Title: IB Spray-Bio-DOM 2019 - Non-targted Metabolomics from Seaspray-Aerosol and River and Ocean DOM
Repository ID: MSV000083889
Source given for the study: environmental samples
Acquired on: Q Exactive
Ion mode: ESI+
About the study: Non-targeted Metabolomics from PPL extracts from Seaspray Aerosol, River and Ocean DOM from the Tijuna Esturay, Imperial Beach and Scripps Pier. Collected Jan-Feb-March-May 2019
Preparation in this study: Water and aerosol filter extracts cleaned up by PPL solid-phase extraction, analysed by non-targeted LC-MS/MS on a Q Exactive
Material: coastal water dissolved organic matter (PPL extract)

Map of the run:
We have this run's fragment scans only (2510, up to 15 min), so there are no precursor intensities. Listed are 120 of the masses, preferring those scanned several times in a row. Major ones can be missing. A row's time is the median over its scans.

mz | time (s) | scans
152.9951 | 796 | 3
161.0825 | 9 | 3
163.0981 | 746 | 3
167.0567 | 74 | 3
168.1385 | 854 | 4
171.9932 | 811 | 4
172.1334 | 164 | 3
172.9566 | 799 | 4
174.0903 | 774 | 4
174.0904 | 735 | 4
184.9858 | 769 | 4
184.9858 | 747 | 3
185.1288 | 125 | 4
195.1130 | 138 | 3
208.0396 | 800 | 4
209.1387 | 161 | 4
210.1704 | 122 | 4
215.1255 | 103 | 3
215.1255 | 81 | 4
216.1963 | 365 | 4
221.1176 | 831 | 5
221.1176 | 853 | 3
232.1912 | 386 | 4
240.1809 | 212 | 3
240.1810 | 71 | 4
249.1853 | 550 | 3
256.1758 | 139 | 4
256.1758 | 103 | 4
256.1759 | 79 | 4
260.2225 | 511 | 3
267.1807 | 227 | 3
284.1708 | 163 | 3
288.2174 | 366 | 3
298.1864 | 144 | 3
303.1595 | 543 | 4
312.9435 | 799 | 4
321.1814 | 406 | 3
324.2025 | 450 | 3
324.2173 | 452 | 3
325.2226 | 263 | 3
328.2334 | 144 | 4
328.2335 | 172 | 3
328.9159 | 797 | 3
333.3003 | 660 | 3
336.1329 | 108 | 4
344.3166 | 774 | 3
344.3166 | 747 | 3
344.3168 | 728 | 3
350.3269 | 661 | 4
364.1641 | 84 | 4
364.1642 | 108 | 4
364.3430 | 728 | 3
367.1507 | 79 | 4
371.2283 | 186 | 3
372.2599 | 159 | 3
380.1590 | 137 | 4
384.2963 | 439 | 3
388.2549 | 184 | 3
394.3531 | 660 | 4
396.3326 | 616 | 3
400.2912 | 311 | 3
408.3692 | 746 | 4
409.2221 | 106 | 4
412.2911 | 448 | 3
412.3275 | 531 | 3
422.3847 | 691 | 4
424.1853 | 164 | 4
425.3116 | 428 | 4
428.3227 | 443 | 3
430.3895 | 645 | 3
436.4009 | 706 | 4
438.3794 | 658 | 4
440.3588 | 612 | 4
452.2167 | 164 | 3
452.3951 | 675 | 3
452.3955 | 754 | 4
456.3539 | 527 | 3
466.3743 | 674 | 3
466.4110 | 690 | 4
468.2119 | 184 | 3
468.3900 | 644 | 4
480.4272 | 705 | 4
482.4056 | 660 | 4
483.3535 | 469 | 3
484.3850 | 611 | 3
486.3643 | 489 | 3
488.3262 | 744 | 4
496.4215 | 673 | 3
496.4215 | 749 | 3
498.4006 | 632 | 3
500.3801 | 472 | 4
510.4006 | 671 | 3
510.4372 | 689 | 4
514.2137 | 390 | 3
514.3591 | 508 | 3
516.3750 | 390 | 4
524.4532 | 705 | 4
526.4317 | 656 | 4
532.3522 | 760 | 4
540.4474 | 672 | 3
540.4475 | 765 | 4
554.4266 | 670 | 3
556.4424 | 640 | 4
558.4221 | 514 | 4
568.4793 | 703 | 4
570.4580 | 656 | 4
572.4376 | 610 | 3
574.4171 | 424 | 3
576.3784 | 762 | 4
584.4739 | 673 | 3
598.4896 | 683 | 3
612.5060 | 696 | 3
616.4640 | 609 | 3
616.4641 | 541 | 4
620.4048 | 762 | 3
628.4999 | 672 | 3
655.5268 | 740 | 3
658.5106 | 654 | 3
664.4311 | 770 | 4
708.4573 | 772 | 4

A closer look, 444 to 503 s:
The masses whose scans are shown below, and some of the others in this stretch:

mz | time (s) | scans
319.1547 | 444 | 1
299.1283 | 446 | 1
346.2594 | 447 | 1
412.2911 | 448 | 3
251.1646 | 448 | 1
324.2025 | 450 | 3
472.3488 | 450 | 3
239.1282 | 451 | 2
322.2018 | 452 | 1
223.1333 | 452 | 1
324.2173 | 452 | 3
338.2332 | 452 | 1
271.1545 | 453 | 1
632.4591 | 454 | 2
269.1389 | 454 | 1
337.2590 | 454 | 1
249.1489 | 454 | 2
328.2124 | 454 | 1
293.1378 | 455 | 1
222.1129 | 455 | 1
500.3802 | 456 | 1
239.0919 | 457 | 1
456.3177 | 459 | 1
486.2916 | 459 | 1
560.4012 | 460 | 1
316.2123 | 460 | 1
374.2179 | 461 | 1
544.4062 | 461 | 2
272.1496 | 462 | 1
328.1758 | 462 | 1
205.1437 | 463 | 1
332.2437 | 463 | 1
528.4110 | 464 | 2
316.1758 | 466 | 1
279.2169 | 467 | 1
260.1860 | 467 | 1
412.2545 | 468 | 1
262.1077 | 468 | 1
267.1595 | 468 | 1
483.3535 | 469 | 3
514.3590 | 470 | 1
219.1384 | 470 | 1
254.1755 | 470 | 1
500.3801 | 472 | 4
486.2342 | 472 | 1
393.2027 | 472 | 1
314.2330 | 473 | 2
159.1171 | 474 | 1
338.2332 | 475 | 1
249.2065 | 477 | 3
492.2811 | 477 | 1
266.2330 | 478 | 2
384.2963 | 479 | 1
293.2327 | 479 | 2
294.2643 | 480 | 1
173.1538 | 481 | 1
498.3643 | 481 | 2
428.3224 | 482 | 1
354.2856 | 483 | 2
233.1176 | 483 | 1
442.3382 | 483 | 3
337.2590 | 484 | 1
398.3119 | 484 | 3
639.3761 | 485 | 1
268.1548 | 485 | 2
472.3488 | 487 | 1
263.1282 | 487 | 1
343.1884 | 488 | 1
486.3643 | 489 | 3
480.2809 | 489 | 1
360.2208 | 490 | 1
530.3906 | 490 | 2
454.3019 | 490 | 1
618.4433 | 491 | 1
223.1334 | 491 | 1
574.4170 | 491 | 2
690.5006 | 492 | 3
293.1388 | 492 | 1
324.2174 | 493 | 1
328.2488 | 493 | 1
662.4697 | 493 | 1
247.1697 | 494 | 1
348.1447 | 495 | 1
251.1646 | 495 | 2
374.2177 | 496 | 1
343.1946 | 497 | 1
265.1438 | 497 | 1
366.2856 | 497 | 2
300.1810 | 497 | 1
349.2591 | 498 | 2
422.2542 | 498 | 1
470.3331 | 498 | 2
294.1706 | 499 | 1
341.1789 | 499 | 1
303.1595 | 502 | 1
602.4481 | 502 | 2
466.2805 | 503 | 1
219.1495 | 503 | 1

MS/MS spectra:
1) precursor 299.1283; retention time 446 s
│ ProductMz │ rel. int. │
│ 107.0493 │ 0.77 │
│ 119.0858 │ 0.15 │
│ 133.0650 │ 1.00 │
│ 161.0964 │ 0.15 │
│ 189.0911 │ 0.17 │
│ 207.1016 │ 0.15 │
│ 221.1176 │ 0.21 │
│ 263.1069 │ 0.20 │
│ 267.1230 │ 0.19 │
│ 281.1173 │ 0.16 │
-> Likely Enterolactone, O=C1OCC(Cc2cccc(O)c2)C1Cc1cccc(O)c1 (C18H18O4, [M+H]+).
Candidates for C18H18O4 [M+H]+, with the chance of each: Enterolactone, O=C1OCC(Cc2cccc(O)c2)C1Cc1cccc(O)c1 78%; 4,5-bis[(3-hydroxyphenyl)methyl]oxolan-3-one, O=C1COC(Cc2cccc(O)c2)C1Cc1cccc(O)c1 10%; other 12%
Peaks: 107.0493 C7H7O+ loss of C11H12O3; 119.0858 C9H11+ loss of C9H8O4; 133.0650 C9H9O+ loss of C9H10O3; 161.0964 C11H13O+ loss of C7H6O3; 189.0911 C12H13O2+ loss of C6H6O2; 207.1016 C12H15O3+ loss of C6H4O; 263.1069 C18H15O2+ loss of 2 H2O; 281.1173 C18H17O3+ loss of H2O

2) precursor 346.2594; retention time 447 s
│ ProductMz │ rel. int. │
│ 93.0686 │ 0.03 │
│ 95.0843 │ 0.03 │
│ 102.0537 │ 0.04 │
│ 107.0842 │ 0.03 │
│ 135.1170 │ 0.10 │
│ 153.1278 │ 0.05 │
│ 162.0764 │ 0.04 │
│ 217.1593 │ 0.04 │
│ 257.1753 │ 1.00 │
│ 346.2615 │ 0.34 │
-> The ion is C18H36NO5+.
Peaks: 135.1170 C10H15+; 153.1278 C10H17O+ loss of C8H19NO4; 257.1753 C14H25O4+ loss of C4H11NO; 346.2615 precursor

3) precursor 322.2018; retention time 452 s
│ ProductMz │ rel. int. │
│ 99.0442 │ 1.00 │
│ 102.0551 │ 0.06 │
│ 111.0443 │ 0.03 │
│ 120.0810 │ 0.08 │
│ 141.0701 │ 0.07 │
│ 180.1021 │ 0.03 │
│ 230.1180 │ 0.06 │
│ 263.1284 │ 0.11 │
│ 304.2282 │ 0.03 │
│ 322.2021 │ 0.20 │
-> Ion formula probably C18H28NO4+.
Peaks: 99.0442 C5H7O2+; 102.0551 C4H8NO2+; 120.0810 C8H10N+; 141.0701 C11H9+; 263.1284 C15H19O4+ loss of C3H9N; 322.2021 precursor

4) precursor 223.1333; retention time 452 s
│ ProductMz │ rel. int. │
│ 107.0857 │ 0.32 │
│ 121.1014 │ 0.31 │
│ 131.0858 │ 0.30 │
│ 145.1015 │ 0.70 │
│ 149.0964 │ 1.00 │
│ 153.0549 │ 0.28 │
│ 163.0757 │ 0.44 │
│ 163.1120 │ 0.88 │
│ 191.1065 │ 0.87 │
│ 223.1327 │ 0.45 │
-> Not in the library, but it fragments like Methyl jasmonate (CCC=CCC1C(=O)CCC1CC(=O)OC) offset by -2.0157 = -H2. So [M+H]+ of C13H18O3. The link is tentative.
Peaks: 107.0857 C8H11+ loss of C5H8O3; 121.1014 C9H13+ loss of C4H6O3; 131.0858 C10H11+ loss of C3H8O3; 145.1015 C11H13+ loss of C2H6O3; 149.0964 C10H13O+ loss of C3H6O2; 163.0757 C10H11O2+ loss of C3H8O; 163.1120 C11H15O+ loss of C2H4O2; 191.1065 C12H15O2+ loss of CH4O; 223.1327 precursor

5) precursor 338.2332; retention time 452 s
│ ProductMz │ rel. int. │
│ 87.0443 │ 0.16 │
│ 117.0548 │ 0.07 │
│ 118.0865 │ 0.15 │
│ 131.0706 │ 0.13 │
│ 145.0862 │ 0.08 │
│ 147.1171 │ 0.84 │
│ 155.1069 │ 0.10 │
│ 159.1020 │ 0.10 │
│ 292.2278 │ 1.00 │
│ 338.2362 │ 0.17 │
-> Likely formula C19H31NO4 ([M+H]+, ion C19H32NO4+).
Peaks: 87.0443 C4H7O2+; 117.0548 C5H9O3+; 118.0865 C5H12NO2+; 131.0706 C6H11O3+; 145.0862 C7H13O3+ loss of C12H19NO; 147.1171 C11H15+ loss of C8H17NO4; 155.1069 C9H15O2+ loss of C10H17NO2; 159.1020 C8H15O3+ loss of C11H17NO; 292.2278 C18H30NO2+ loss of CH2O2; 338.2362 precursor

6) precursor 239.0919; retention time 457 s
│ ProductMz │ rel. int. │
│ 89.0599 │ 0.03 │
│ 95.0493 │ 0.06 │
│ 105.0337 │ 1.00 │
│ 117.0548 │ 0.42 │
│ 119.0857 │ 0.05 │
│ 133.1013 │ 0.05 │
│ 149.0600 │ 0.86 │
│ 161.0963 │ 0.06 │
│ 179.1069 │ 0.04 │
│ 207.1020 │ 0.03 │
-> Likely formula C12H14O5 ([M+H]+, ion C12H15O5+). Likely class: Benzene and substituted derivatives.
Peaks: 95.0493 C6H7O+ loss of C6H8O4; 105.0337 C7H5O+ loss of C5H10O4; 117.0548 C5H9O3+ loss of C7H6O2; 119.0857 C9H11+ loss of C3H4O5; 149.0600 C9H9O2+ loss of C3H6O3; 161.0963 C11H13O+ loss of CH2O4

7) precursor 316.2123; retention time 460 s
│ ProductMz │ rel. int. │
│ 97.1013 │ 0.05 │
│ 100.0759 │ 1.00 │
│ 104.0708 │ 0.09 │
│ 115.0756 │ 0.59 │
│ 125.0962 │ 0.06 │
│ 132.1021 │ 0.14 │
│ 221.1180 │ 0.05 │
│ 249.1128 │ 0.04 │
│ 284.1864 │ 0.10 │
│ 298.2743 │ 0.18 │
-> The ion is C16H30NO5+.
Peaks: 97.1013 C7H13+; 100.0759 C5H10NO+; 104.0708 C4H10NO2+; 115.0756 C6H11O2+; 125.0962 C8H13O+ loss of C8H17NO4; 132.1021 C6H14NO2+ loss of C10H16O3; 221.1180 C13H17O3+; 284.1864 C15H26NO4+ loss of CH4O

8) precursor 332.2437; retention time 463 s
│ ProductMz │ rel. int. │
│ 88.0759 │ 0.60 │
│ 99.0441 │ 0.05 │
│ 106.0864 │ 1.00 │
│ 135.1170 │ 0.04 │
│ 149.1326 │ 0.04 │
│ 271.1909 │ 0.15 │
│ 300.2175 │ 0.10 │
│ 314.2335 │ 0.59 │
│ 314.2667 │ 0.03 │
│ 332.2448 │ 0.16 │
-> Likely formula C17H33NO5 ([M+H]+, ion C17H34NO5+).
Candidates for C17H33NO5 [M+H]+, with the chance of each: O=C(O)CCCCCCCCCCCC(=O)OCCNCCO (in silico) 16%; other 84%
Peaks: 88.0759 C4H10NO+; 99.0441 C5H7O2+; 106.0864 C4H12NO2+; 135.1170 C10H15+; 149.1326 C11H17+; 271.1909 C15H27O4+ loss of C2H7NO; 300.2175 C16H30NO4+ loss of CH4O; 314.2335 C17H32NO4+ loss of H2O; 332.2448 precursor

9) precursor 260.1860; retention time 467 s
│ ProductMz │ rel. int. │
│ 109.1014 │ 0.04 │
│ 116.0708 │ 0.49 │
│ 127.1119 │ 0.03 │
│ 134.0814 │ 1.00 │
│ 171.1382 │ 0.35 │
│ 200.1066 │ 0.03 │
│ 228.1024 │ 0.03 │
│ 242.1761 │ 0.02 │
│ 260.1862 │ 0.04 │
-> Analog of Ser-C8:0 (CCCCCCCC(=O)NC(CO)C(=O)O); mass difference +28.0313, +C2H4. That gives C13H25NO4 ([M+H]+). The scaffold is a hypothesis.
Peaks: 109.1014 C8H13+ loss of C5H13NO4; 116.0708 C5H10NO2+ loss of C8H16O2; 127.1119 C8H15O+ loss of C5H11NO3; 134.0814 C5H12NO3+ loss of C8H14O; 242.1761 C13H24NO3+ loss of H2O; 260.1862 precursor

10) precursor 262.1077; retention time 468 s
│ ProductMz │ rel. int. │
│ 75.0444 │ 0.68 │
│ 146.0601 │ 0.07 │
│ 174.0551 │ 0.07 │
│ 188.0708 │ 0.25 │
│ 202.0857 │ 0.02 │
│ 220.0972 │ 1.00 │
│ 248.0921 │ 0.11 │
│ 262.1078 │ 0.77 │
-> The ion is C14H16NO4+.
Peaks: 75.0444 C3H7O2+ loss of C11H9NO2; 146.0601 C9H8NO+ loss of C5H8O3; 174.0551 C10H8NO2+ loss of C4H8O2; 188.0708 C11H10NO2+ loss of C3H6O2; 220.0972 C12H14NO3+ loss of C2H2O; 248.0921 C13H14NO4+ loss of CH2; 262.1078 precursor

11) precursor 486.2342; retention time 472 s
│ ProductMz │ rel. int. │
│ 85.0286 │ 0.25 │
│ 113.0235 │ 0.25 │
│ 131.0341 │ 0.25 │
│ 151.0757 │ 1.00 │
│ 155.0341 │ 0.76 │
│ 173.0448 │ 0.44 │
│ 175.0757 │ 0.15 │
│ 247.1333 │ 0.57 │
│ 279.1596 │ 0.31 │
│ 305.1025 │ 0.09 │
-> Likely formula C23H32O10 ([M+NH4]+, ion C23H36NO10+). Likely class: Organooxygen compounds.
Candidates for C23H32O10 [M+NH4]+, with the chance of each: COC(=O)CCC1(C)CCc2cc(OC3OC(C(=O)OC)C(O)C(O)C3O)c(C)c(C)c2O1 (in silico) 10%; other 90%
Peaks: 85.0286 C4H5O2+; 113.0235 C5H5O3+; 131.0341 C5H7O4+; 151.0757 C9H11O2+; 155.0341 C7H7O4+; 173.0448 C7H9O5+; 175.0757 C11H11O2+; 247.1333 C15H19O3+; 279.1596 C16H23O4+

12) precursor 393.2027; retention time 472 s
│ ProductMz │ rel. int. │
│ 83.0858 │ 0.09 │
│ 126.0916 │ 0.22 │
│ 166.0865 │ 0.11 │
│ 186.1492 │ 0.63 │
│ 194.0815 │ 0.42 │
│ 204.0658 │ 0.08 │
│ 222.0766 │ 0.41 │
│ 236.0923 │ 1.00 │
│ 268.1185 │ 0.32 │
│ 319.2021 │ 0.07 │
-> The ion is C20H29N2O6+.
Peaks: 83.0858 C6H11+; 126.0916 C7H12NO+; 166.0865 C9H12NO2+; 186.1492 C10H20NO2+; 194.0815 C10H12NO3+ loss of C10H17NO3; 204.0658 C11H10NO3+ loss of C9H19NO3; 222.0766 C11H12NO4+ loss of C9H17NO2; 236.0923 C12H14NO4+ loss of C8H15NO2; 268.1185 C13H18NO5+ loss of C7H11NO; 319.2021 C18H27N2O3+ loss of C2H2O3

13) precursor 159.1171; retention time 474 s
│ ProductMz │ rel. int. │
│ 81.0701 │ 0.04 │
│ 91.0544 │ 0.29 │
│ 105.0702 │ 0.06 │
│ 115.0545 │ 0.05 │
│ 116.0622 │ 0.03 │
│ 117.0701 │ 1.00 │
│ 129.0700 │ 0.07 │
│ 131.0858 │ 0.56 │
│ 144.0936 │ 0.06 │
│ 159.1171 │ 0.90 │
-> The ion is C12H15+.
Peaks: 81.0701 C6H9+ loss of C6H6; 91.0544 C7H7+ loss of C5H8; 105.0702 C8H9+ loss of C4H6; 115.0545 C9H7+ loss of C3H8; 117.0701 C9H9+ loss of C3H6; 129.0700 C10H9+ loss of C2H6; 131.0858 C10H11+ loss of C2H4; 159.1171 precursor

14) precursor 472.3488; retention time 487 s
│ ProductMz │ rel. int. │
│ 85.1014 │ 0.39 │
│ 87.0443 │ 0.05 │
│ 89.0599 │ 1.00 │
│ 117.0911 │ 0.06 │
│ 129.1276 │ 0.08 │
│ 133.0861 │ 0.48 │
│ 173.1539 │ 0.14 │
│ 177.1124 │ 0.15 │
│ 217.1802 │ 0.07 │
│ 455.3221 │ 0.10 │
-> Tentatively CCCCCCOCCOCCOCCOCCOCCOCCOCCOCCO (C22H46O9, [M+NH4]+). Likely class: Organooxygen compounds.
Candidates for C22H46O9 [M+NH4]+, with the chance of each: CCCCCCOCCOCCOCCOCCOCCOCCOCCOCCO 59%; CCC(C)CCOCCOCCOCCOCCOCCOCCOCCOCCO 8%; other 33%
Peaks: 85.1014 C6H13+; 87.0443 C4H7O2+; 89.0599 C4H9O2+; 117.0911 C6H13O2+; 129.1276 C8H17O+; 173.1539 C10H21O2+; 177.1124 C8H17O4+; 217.1802 C12H25O3+; 455.3221 C22H47O9+ loss of NH3

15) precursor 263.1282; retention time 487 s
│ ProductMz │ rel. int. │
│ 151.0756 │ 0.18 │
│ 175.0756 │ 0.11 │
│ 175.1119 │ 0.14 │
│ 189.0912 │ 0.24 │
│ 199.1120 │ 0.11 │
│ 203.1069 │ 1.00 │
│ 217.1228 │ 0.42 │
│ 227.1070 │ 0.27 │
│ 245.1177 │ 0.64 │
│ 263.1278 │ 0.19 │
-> The ion is C15H19O4+.
Peaks: 151.0756 C9H11O2+ loss of C6H8O2; 175.0756 C11H11O2+ loss of C4H8O2; 175.1119 C12H15O+ loss of C3H4O3; 189.0912 C12H13O2+ loss of C3H6O2; 199.1120 C14H15O+ loss of CH2O2 + H2O; 203.1069 C13H15O2+ loss of C2H4O2; 217.1228 C14H17O2+ loss of CH2O2; 227.1070 C15H15O2+ loss of 2 H2O; 245.1177 C15H17O3+ loss of H2O; 263.1278 precursor

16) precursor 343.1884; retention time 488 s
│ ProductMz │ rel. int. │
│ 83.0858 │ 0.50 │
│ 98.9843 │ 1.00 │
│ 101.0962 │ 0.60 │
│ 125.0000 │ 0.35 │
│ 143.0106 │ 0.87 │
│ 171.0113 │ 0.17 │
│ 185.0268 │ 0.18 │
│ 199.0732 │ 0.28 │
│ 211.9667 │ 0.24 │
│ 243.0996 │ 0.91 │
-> Tentatively bis(2-butoxyethyl) 2-hydroxyethyl phosphate, CCCCOCCOP(=O)(OCCO)OCCOCCCC (C14H31O7P, [M+H]+). Likely class: Organic phosphoric acids and derivatives.
Candidates for C14H31O7P [M+H]+, with the chance of each: bis(2-butoxyethyl) 2-hydroxyethyl phosphate, CCCCOCCOP(=O)(OCCO)OCCOCCCC 60%; CCCCOCCOCCOP(=O)(O)OCCOCCCC (in silico) 5%; other 35%
Peaks: 83.0858 C6H11+; 98.9843 H4O4P+; 101.0962 C6H13O+; 125.0000 C2H6O4P+; 143.0106 C2H8O5P+; 199.0732 C6H16O5P+ loss of C8H16O2; 243.0996 C8H20O6P+ loss of C6H12O

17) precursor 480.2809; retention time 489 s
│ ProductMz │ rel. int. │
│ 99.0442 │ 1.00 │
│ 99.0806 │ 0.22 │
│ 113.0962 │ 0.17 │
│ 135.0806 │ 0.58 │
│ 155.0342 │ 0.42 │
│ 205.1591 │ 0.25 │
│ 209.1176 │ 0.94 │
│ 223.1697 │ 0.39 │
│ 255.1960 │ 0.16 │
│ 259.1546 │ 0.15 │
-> Likely formula C22H38O10 ([M+NH4]+, ion C22H42NO10+).
Peaks: 99.0442 C5H7O2+; 99.0806 C6H11O+; 113.0962 C7H13O+; 135.0806 C9H11O+; 155.0342 C7H7O4+; 205.1591 C14H21O+; 209.1176 C12H17O3+; 223.1697 C14H23O2+; 255.1960 C15H27O3+; 259.1546 C13H23O5+

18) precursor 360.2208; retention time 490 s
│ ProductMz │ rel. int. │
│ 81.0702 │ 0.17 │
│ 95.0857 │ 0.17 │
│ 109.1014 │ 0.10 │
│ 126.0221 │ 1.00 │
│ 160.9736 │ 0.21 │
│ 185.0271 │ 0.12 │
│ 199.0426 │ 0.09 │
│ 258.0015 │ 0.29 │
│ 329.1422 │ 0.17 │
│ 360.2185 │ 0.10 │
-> A weak lead: FA 16:2 amide of taurine, C18H33NO4S, [M+H]+.
Peaks: 81.0702 C6H9+; 95.0857 C7H11+; 109.1014 C8H13+; 126.0221 C2H8NO3S+; 185.0271 C8H9O3S+; 360.2185 precursor

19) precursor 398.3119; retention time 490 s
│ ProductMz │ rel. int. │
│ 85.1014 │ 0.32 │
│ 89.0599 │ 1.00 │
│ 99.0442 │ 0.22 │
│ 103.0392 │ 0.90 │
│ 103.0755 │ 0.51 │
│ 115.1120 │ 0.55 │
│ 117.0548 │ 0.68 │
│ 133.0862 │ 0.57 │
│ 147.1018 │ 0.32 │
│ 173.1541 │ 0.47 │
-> Likely formula C19H40O7 ([M+NH4]+, ion C19H44NO7+). Likely class: Organooxygen compounds.
Peaks: 85.1014 C6H13+; 89.0599 C4H9O2+; 99.0442 C5H7O2+; 103.0392 C4H7O3+; 103.0755 C5H11O2+; 115.1120 C7H15O+; 117.0548 C5H9O3+; 147.1018 C7H15O3+; 173.1541 C10H21O2+

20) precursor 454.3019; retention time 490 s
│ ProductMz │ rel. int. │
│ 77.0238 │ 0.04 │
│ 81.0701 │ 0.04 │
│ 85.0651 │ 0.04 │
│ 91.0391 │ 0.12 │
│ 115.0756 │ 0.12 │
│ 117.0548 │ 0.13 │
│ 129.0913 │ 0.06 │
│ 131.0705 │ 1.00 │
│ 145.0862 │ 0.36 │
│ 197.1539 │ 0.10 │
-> Likely formula C21H40O9 ([M+NH4]+, ion C21H44NO9+). This scan alone may not settle the call.
Peaks: 77.0238 C2H5O3+; 81.0701 C6H9+; 85.0651 C5H9O+; 91.0391 C3H7O3+; 115.0756 C6H11O2+; 117.0548 C5H9O3+; 129.0913 C7H13O2+; 131.0705 C6H11O3+; 145.0862 C7H13O3+; 197.1539 C12H21O2+

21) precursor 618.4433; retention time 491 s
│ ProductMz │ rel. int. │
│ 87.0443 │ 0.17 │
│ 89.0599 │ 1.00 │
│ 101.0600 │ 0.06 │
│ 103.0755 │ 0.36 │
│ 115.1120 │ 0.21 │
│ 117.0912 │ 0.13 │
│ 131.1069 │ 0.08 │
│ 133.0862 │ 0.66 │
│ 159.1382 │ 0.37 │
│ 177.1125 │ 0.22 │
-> Likely formula C29H60O12 ([M+NH4]+, ion C29H64NO12+). Likely class: Organooxygen compounds.
Peaks: 87.0443 C4H7O2+; 89.0599 C4H9O2+; 101.0600 C5H9O2+; 103.0755 C5H11O2+; 115.1120 C7H15O+; 117.0912 C6H13O2+; 131.1069 C7H15O2+; 159.1382 C9H19O2+; 177.1125 C8H17O4+

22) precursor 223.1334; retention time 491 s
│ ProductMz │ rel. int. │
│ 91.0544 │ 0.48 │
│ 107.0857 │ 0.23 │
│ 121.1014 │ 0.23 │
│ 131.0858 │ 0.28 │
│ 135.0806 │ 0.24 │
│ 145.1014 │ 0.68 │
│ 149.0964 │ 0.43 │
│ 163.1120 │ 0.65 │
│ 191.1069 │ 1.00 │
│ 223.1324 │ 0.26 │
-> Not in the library, but it fragments like Methyl jasmonate (CCC=CCC1C(=O)CCC1CC(=O)OC) offset by -2.0157 = -H2. So [M+H]+ of C13H18O3. Likely change: two fewer hydrogens (one more ring or double bond). The formula is firmer than the structure.
Peaks: 91.0544 C7H7+ loss of C6H12O3; 107.0857 C8H11+ loss of C5H8O3; 121.1014 C9H13+ loss of C4H6O3; 131.0858 C10H11+ loss of C3H8O3; 145.1014 C11H13+ loss of C2H6O3; 149.0964 C10H13O+ loss of C3H6O2; 163.1120 C11H15O+ loss of C2H4O2; 191.1069 C12H15O2+ loss of CH4O; 223.1324 precursor

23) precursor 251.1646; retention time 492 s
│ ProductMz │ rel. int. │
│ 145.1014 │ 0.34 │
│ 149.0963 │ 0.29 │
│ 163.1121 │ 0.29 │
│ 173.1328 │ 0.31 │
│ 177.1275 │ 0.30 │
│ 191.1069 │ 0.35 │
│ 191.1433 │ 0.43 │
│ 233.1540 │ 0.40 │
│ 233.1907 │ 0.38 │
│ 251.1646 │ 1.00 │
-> Likely formula C15H22O3 ([M+H]+, ion C15H23O3+).
Peaks: 145.1014 C11H13+ loss of C4H10O3; 149.0963 C10H13O+ loss of C5H10O2; 163.1121 C11H15O+ loss of C4H8O2; 173.1328 C13H17+ loss of C2H6O3; 177.1275 C12H17O+ loss of C3H6O2; 191.1069 C12H15O2+ loss of C3H8O; 191.1433 C13H19O+ loss of C2H4O2; 233.1540 C15H21O2+ loss of H2O; 251.1646 precursor

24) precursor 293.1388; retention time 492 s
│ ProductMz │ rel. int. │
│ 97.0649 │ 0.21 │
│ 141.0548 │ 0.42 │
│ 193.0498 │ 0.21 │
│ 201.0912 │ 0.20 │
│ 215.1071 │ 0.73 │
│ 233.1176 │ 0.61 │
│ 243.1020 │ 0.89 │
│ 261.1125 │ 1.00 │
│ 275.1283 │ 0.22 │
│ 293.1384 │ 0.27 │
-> The ion is C16H21O5+.
Peaks: 97.0649 C6H9O+ loss of C10H12O4; 141.0548 C7H9O3+ loss of C9H12O2; 193.0498 C10H9O4+ loss of C6H12O; 201.0912 C13H13O2+ loss of C3H8O3; 215.1071 C14H15O2+ loss of C2H6O3; 233.1176 C14H17O3+ loss of C2H4O2; 243.1020 C15H15O3+; 261.1125 C15H17O4+ loss of CH4O; 275.1283 C16H19O4+ loss of H2O; 293.1384 precursor

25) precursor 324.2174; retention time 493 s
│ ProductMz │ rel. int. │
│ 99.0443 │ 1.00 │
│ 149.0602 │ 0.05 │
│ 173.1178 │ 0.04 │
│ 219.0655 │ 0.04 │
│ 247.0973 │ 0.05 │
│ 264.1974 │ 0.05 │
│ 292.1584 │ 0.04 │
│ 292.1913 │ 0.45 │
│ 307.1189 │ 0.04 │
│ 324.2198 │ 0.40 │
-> The ion is C18H30NO4+.
Peaks: 99.0443 C5H7O2+; 149.0602 C9H9O2+ loss of C9H21NO2; 292.1913 C17H26NO3+ loss of CH4O; 324.2198 precursor

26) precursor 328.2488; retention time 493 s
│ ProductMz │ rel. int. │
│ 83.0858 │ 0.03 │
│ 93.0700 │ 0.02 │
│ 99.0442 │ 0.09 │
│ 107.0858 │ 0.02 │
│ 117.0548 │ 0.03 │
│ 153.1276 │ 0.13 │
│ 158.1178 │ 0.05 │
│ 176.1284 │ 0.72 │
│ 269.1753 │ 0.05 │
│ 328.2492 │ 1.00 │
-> The ion is C18H34NO4+.
Peaks: 99.0442 C5H7O2+; 117.0548 C5H9O3+; 153.1276 C10H17O+ loss of C8H17NO3; 158.1178 C8H16NO2+ loss of C10H18O2; 176.1284 C8H18NO3+ loss of C10H16O; 269.1753 C15H25O4+ loss of C3H9N; 328.2492 precursor

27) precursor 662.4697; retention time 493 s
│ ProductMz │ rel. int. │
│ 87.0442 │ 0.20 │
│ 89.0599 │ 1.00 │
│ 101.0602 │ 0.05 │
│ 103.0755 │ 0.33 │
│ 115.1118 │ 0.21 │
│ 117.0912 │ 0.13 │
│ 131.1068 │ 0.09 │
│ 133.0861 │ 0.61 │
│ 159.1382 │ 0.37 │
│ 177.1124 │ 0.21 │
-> Likely formula C31H64O13 ([M+NH4]+, ion C31H68NO13+). Likely class: Organooxygen compounds.
Peaks: 87.0442 C4H7O2+; 89.0599 C4H9O2+; 101.0602 C5H9O2+; 103.0755 C5H11O2+; 115.1118 C7H15O+; 117.0912 C6H13O2+; 131.1068 C7H15O2+; 159.1382 C9H19O2+; 177.1124 C8H17O4+

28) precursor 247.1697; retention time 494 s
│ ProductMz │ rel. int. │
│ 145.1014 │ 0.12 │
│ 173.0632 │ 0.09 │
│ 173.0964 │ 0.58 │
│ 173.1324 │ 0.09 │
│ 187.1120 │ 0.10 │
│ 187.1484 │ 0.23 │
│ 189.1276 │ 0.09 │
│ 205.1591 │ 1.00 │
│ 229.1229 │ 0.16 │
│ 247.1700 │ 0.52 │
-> The ion is C16H23O2+.
Peaks: 145.1014 C11H13+ loss of C5H10O2; 173.0964 C12H13O+ loss of C4H10O; 173.1324 C13H17+ loss of C3H6O2; 187.1120 C13H15O+ loss of C3H8O; 187.1484 C14H19+ loss of C2H4O2; 189.1276 C13H17O+ loss of C3H6O; 205.1591 C14H21O+ loss of C2H2O; 247.1700 precursor

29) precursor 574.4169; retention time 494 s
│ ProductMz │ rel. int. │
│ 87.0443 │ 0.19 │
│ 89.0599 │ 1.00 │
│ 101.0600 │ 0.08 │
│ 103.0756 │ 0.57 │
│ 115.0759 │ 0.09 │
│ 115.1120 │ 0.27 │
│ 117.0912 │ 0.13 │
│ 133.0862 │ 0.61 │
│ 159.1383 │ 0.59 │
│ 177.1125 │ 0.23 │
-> Likely formula C27H56O11 ([M+NH4]+, ion C27H60NO11+). Likely class: Organooxygen compounds.
Peaks: 87.0443 C4H7O2+; 89.0599 C4H9O2+; 101.0600 C5H9O2+; 103.0756 C5H11O2+; 115.0759 C6H11O2+; 115.1120 C7H15O+; 117.0912 C6H13O2+; 159.1383 C9H19O2+; 177.1125 C8H17O4+

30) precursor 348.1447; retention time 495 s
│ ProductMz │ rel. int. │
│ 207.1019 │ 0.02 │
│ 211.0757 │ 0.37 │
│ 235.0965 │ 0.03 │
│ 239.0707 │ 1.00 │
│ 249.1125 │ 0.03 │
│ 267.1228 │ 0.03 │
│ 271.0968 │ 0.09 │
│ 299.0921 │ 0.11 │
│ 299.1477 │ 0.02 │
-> The ion is C18H22NO6+.
Peaks: 211.0757 C14H11O2+ loss of C4H11NO4; 239.0707 C15H11O3+; 271.0968 C16H15O4+ loss of C2H7NO2; 299.0921 C17H15O5+

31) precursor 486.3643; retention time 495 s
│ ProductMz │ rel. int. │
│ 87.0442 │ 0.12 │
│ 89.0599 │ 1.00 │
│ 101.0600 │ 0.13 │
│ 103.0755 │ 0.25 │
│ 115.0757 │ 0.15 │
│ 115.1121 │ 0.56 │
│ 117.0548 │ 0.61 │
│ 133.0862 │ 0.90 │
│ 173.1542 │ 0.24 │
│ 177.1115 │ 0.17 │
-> Likely formula C23H48O9 ([M+NH4]+, ion C23H52NO9+). Likely class: Organooxygen compounds. This scan alone may not settle the call.
Peaks: 87.0442 C4H7O2+; 89.0599 C4H9O2+; 101.0600 C5H9O2+; 103.0755 C5H11O2+; 115.0757 C6H11O2+; 115.1121 C7H15O+; 117.0548 C5H9O3+; 173.1542 C10H21O2+; 177.1115 C8H17O4+

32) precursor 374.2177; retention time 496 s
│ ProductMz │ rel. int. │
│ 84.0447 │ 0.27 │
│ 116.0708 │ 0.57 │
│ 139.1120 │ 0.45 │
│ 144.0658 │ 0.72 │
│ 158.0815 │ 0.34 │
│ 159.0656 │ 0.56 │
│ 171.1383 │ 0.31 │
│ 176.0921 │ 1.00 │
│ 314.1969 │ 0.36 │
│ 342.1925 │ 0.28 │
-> The ion is C18H32NO7+. Likely class: Carboxylic acids and derivatives.
Peaks: 84.0447 C4H6NO+; 116.0708 C5H10NO2+; 139.1120 C9H15O+; 144.0658 C6H10NO3+; 158.0815 C7H12NO3+; 159.0656 C7H11O4+; 171.1383 C10H19O2+; 176.0921 C7H14NO4+ loss of C11H18O3; 314.1969 C16H28NO5+ loss of C2H4O2; 342.1925 C17H28NO6+ loss of CH4O

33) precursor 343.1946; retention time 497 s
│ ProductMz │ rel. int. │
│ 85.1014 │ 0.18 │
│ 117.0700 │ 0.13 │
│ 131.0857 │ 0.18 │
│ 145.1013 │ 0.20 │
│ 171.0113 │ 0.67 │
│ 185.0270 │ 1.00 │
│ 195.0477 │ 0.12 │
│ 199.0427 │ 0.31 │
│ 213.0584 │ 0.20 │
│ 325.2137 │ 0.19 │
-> Likely formula C18H30O4S ([M+H]+, ion C18H31O4S+).
Candidates for C18H30O4S [M+H]+, with the chance of each: O=S(=O)(O)c1ccc(CCCCCCCCCCCCO)cc1 (in silico) 13%; other 87%
Peaks: 85.1014 C6H13+; 117.0700 C9H9+; 131.0857 C10H11+; 145.1013 C11H13+; 171.0113 C7H7O3S+ loss of C11H24O; 185.0270 C8H9O3S+ loss of C10H22O; 199.0427 C9H11O3S+ loss of C9H20O; 213.0584 C10H13O3S+ loss of C8H18O

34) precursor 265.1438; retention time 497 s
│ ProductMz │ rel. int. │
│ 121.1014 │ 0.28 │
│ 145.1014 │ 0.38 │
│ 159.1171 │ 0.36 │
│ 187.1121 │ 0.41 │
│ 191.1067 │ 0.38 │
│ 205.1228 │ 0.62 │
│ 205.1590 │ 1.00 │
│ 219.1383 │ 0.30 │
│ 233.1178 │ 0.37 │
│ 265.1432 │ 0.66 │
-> The ion is C15H21O4+.
Peaks: 121.1014 C9H13+ loss of C6H8O4; 145.1014 C11H13+ loss of C4H8O4; 159.1171 C12H15+ loss of C3H6O4; 187.1121 C13H15O+ loss of C2H6O3; 191.1067 C12H15O2+ loss of C3H6O2; 205.1228 C13H17O2+ loss of C2H4O2; 219.1383 C14H19O2+ loss of CH2O2; 233.1178 C14H17O3+ loss of CH4O; 265.1432 precursor

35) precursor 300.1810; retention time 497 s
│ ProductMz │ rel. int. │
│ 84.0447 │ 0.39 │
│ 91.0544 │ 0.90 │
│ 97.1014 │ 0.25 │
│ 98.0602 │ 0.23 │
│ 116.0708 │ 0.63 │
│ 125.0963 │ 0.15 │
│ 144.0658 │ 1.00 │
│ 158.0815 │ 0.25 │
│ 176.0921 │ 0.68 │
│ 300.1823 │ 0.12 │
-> The ion is C15H26NO5+. Likely class: Carboxylic acids and derivatives.
Peaks: 84.0447 C4H6NO+; 91.0544 C7H7+; 97.1014 C7H13+; 98.0602 C5H8NO+; 116.0708 C5H10NO2+ loss of C10H16O3; 125.0963 C8H13O+ loss of C7H13NO4; 144.0658 C6H10NO3+ loss of C9H16O2; 158.0815 C7H12NO3+ loss of C8H14O2; 176.0921 C7H14NO4+ loss of C8H12O; 300.1823 precursor

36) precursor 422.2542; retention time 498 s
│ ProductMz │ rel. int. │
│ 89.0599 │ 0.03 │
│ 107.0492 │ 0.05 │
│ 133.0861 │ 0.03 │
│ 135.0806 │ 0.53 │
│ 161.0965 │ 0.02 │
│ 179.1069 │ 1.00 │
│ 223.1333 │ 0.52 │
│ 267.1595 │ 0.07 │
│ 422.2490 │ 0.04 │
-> The ion is C23H36NO6+. Likely class: Benzene and substituted derivatives.
Peaks: 107.0492 C7H7O+; 135.0806 C9H11O+; 179.1069 C11H15O2+; 223.1333 C13H19O3+ loss of C10H17NO3; 267.1595 C15H23O4+ loss of C8H13NO2

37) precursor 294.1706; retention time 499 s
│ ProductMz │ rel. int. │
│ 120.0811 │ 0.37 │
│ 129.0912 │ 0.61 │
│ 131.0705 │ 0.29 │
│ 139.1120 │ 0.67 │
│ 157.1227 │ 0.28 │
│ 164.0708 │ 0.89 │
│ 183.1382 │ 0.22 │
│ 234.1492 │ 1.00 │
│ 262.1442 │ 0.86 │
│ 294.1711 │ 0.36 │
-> The ion is C16H24NO4+.
Peaks: 120.0811 C8H10N+ loss of C8H14O4; 129.0912 C7H13O2+ loss of C9H11NO2; 131.0705 C6H11O3+ loss of C10H13NO; 139.1120 C9H15O+ loss of C7H9NO3; 157.1227 C9H17O2+ loss of C7H7NO2; 164.0708 C9H10NO2+ loss of C7H14O2; 183.1382 C11H19O2+ loss of C5H5NO2; 234.1492 C14H20NO2+ loss of C2H4O2; 262.1442 C15H20NO3+ loss of CH4O; 294.1711 precursor

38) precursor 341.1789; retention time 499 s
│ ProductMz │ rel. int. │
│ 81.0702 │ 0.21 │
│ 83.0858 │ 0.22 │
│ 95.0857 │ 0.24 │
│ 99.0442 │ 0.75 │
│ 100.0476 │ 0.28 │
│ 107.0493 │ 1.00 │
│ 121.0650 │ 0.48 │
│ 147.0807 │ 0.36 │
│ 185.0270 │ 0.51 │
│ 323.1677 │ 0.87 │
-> Ion formula probably C18H29O4S+.
Peaks: 81.0702 C6H9+; 83.0858 C6H11+; 95.0857 C7H11+; 99.0442 C5H7O2+; 107.0493 C7H7O+; 121.0650 C8H9O+; 147.0807 C10H11O+ loss of C8H18O3S; 185.0270 C8H9O3S+ loss of C10H20O; 323.1677 C18H27O3S+ loss of H2O

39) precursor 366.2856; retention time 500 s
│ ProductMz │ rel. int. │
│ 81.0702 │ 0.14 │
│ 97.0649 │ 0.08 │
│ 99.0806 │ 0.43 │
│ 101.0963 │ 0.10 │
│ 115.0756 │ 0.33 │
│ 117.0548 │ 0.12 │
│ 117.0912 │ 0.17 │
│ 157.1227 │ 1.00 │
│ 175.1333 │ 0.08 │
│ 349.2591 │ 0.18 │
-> Likely formula C18H36O6 ([M+NH4]+, ion C18H40NO6+).
Candidates for C18H36O6 [M+NH4]+, with the chance of each: CC1COC(C)COC(C)COC(C)COC(C)COC(C)CO1 7%; 1,5,9,13,17,21-hexaoxacyclotetracosane, C1COCCCOCCCOCCCOCCCOCCCOC1 4%; C=CCOCC(C)OCC(C)OCC(C)OCC(C)OCC(C)O 4%; other 85%
Peaks: 81.0702 C6H9+; 97.0649 C6H9O+; 99.0806 C6H11O+; 101.0963 C6H13O+; 115.0756 C6H11O2+; 117.0548 C5H9O3+; 117.0912 C6H13O2+; 157.1227 C9H17O2+; 175.1333 C9H19O3+ loss of C9H21NO3; 349.2591 C18H37O6+ loss of NH3

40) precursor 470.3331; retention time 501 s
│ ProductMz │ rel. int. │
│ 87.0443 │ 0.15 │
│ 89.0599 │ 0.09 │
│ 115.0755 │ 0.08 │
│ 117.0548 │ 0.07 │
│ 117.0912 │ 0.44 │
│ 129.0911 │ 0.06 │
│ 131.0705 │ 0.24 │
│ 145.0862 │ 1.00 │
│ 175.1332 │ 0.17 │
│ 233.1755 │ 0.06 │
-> Likely formula C22H44O9 ([M+NH4]+, ion C22H48NO9+).
Peaks: 87.0443 C4H7O2+; 89.0599 C4H9O2+; 115.0755 C6H11O2+; 117.0548 C5H9O3+; 117.0912 C6H13O2+; 129.0911 C7H13O2+; 131.0705 C6H11O3+; 145.0862 C7H13O3+; 175.1332 C9H19O3+; 233.1755 C12H25O4+

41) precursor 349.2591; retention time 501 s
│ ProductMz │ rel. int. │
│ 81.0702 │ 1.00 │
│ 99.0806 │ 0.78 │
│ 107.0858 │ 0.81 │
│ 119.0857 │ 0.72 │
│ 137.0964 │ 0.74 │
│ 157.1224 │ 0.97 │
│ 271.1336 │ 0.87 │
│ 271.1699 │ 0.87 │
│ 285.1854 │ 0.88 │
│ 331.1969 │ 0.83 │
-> Elutes with scan 39, and together they fit one molecule, C18H36O6, as [M+NH4]+ there and [M+H]+ here. That would make the ion C18H37O6+.
Peaks: 81.0702 C6H9+; 99.0806 C6H11O+; 107.0858 C8H11+; 119.0857 C9H11+; 137.0964 C9H13O+; 157.1224 C9H17O2+ loss of C9H20O4

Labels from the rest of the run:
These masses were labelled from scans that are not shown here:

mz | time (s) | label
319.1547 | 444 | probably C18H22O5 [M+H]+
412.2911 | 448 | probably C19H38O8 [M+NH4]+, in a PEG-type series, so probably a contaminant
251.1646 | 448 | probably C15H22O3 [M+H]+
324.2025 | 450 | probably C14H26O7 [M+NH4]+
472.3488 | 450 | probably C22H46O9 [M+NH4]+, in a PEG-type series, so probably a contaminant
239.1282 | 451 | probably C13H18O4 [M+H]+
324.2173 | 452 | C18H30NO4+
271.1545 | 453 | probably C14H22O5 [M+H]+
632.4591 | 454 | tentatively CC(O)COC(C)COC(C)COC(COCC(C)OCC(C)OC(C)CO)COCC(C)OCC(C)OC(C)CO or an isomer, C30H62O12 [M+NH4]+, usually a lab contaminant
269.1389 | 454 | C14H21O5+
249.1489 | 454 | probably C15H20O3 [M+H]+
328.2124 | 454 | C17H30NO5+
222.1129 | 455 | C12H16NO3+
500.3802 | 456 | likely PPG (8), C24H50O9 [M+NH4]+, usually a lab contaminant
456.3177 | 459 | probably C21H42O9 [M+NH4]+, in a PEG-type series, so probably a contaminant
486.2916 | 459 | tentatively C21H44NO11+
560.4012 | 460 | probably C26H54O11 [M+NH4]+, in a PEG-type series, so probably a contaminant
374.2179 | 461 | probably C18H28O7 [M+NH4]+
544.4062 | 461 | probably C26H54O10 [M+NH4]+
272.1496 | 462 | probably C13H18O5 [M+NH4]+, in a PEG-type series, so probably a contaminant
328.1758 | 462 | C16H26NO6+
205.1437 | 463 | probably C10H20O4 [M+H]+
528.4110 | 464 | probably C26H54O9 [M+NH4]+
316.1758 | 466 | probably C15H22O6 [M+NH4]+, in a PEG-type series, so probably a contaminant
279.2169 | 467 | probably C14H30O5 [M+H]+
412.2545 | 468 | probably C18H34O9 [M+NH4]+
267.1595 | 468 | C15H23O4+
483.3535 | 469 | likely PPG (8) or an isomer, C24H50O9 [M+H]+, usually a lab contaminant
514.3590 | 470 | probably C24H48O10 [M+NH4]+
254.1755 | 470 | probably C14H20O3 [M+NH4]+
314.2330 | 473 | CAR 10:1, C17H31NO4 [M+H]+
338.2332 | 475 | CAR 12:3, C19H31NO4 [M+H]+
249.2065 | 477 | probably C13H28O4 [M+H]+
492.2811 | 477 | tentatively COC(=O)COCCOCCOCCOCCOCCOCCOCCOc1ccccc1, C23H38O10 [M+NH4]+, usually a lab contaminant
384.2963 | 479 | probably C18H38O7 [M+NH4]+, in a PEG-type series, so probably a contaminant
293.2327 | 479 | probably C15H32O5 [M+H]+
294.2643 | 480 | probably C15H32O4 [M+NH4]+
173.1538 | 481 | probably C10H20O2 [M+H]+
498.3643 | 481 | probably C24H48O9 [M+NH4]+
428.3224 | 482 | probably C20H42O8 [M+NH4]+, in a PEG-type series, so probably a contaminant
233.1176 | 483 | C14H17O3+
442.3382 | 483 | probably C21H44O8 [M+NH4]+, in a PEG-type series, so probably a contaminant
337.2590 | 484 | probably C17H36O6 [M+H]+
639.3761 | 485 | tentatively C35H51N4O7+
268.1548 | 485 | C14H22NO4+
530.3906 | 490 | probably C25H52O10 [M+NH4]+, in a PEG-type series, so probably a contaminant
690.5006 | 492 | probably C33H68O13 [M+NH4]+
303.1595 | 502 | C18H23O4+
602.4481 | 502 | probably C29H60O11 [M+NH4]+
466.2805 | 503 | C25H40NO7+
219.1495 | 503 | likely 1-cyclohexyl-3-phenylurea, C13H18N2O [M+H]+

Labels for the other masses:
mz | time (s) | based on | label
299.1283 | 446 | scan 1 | likely Enterolactone, C18H18O4 [M+H]+
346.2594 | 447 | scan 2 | C18H36NO5+
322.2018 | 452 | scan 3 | tentatively C18H28NO4+
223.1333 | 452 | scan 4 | probably C13H18O3 [M+H]+
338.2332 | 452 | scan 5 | probably C19H31NO4 [M+H]+
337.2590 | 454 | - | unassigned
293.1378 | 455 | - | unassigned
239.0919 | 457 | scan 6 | probably C12H14O5 [M+H]+
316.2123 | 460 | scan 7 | C16H30NO5+
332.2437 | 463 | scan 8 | probably C17H33NO5 [M+H]+
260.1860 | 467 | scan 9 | probably C13H25NO4 [M+H]+
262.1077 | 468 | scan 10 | C14H16NO4+
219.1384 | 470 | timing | probably [M+H-H2O]+ of the molecule that gives 254.1755 (C14H20O3)
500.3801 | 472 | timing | probably [M+NH4]+ of the molecule that gives 483.3535 (likely PPG (8) or an isomer), usually a lab contaminant
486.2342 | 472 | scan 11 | probably C23H32O10 [M+NH4]+
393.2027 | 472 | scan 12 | C20H29N2O6+
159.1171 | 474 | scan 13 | C12H15+
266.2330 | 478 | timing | probably [M+NH4]+ of the molecule that gives 249.2065 (C13H28O4)
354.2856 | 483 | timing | probably [M+NH4]+ of the molecule that gives 337.2590 (C17H36O6)
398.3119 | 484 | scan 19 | probably C19H40O7 [M+NH4]+, in a PEG-type series, so probably a contaminant
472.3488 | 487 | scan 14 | tentatively CCCCCCOCCOCCOCCOCCOCCOCCOCCOCCO, C22H46O9 [M+NH4]+, usually a lab contaminant
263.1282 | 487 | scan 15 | C15H19O4+
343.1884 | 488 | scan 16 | tentatively bis(2-butoxyethyl) 2-hydroxyethyl phosphate, C14H31O7P [M+H]+, usually a lab contaminant
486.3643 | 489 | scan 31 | probably C23H48O9 [M+NH4]+, in a PEG-type series, so probably a contaminant
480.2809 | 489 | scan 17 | probably C22H38O10 [M+NH4]+
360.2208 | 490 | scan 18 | tentatively FA 16:2 amide of taurine, C18H33NO4S [M+H]+
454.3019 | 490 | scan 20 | probably C21H40O9 [M+NH4]+
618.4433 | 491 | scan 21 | probably C29H60O12 [M+NH4]+, in a PEG-type series, so probably a contaminant
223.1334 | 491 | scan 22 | probably C13H18O3 [M+H]+
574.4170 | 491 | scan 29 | probably C27H56O11 [M+NH4]+, in a PEG-type series, so probably a contaminant
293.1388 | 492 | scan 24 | C16H21O5+
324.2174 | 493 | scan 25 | C18H30NO4+
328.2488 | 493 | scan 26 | C18H34NO4+
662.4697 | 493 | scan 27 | probably C31H64O13 [M+NH4]+, in a PEG-type series, so probably a contaminant
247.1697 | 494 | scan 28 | C16H23O2+
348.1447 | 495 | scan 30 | C18H22NO6+
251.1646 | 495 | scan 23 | probably C15H22O3 [M+H]+
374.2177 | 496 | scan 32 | C18H32NO7+
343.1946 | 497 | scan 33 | probably C18H30O4S [M+H]+
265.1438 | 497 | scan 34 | C15H21O4+
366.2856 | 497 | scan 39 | probably C18H36O6 [M+NH4]+
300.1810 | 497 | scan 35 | C15H26NO5+
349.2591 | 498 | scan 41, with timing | probably [M+H]+ of the molecule that gives 366.2856 (C18H36O6)
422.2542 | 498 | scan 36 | C23H36NO6+
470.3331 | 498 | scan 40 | probably C22H44O9 [M+NH4]+
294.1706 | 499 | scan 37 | C16H24NO4+
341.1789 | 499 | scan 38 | tentatively C18H29O4S+

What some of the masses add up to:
- At 469 s, 2 masses probably come from one molecule, likely PPG (8) or an isomer (C24H50O9), usually a lab contaminant: 483.3535 [M+H]+ and 500.3801 [M+NH4]+.
- At 470 s, 2 masses probably come from one molecule, C14H20O3: 254.1755 [M+NH4]+ and 219.1384 [M+H-H2O]+.
- At 477 s, 2 masses probably come from one molecule, C13H28O4: 249.2065 [M+H]+ and 266.2330 [M+NH4]+.
- At 484 s, 2 masses probably come from one molecule, C17H36O6: 337.2590 [M+H]+ and 354.2856 [M+NH4]+.
- At 497 s, 2 masses probably come from one molecule, C18H36O6: 366.2856 [M+NH4]+ and 349.2591 [M+H]+.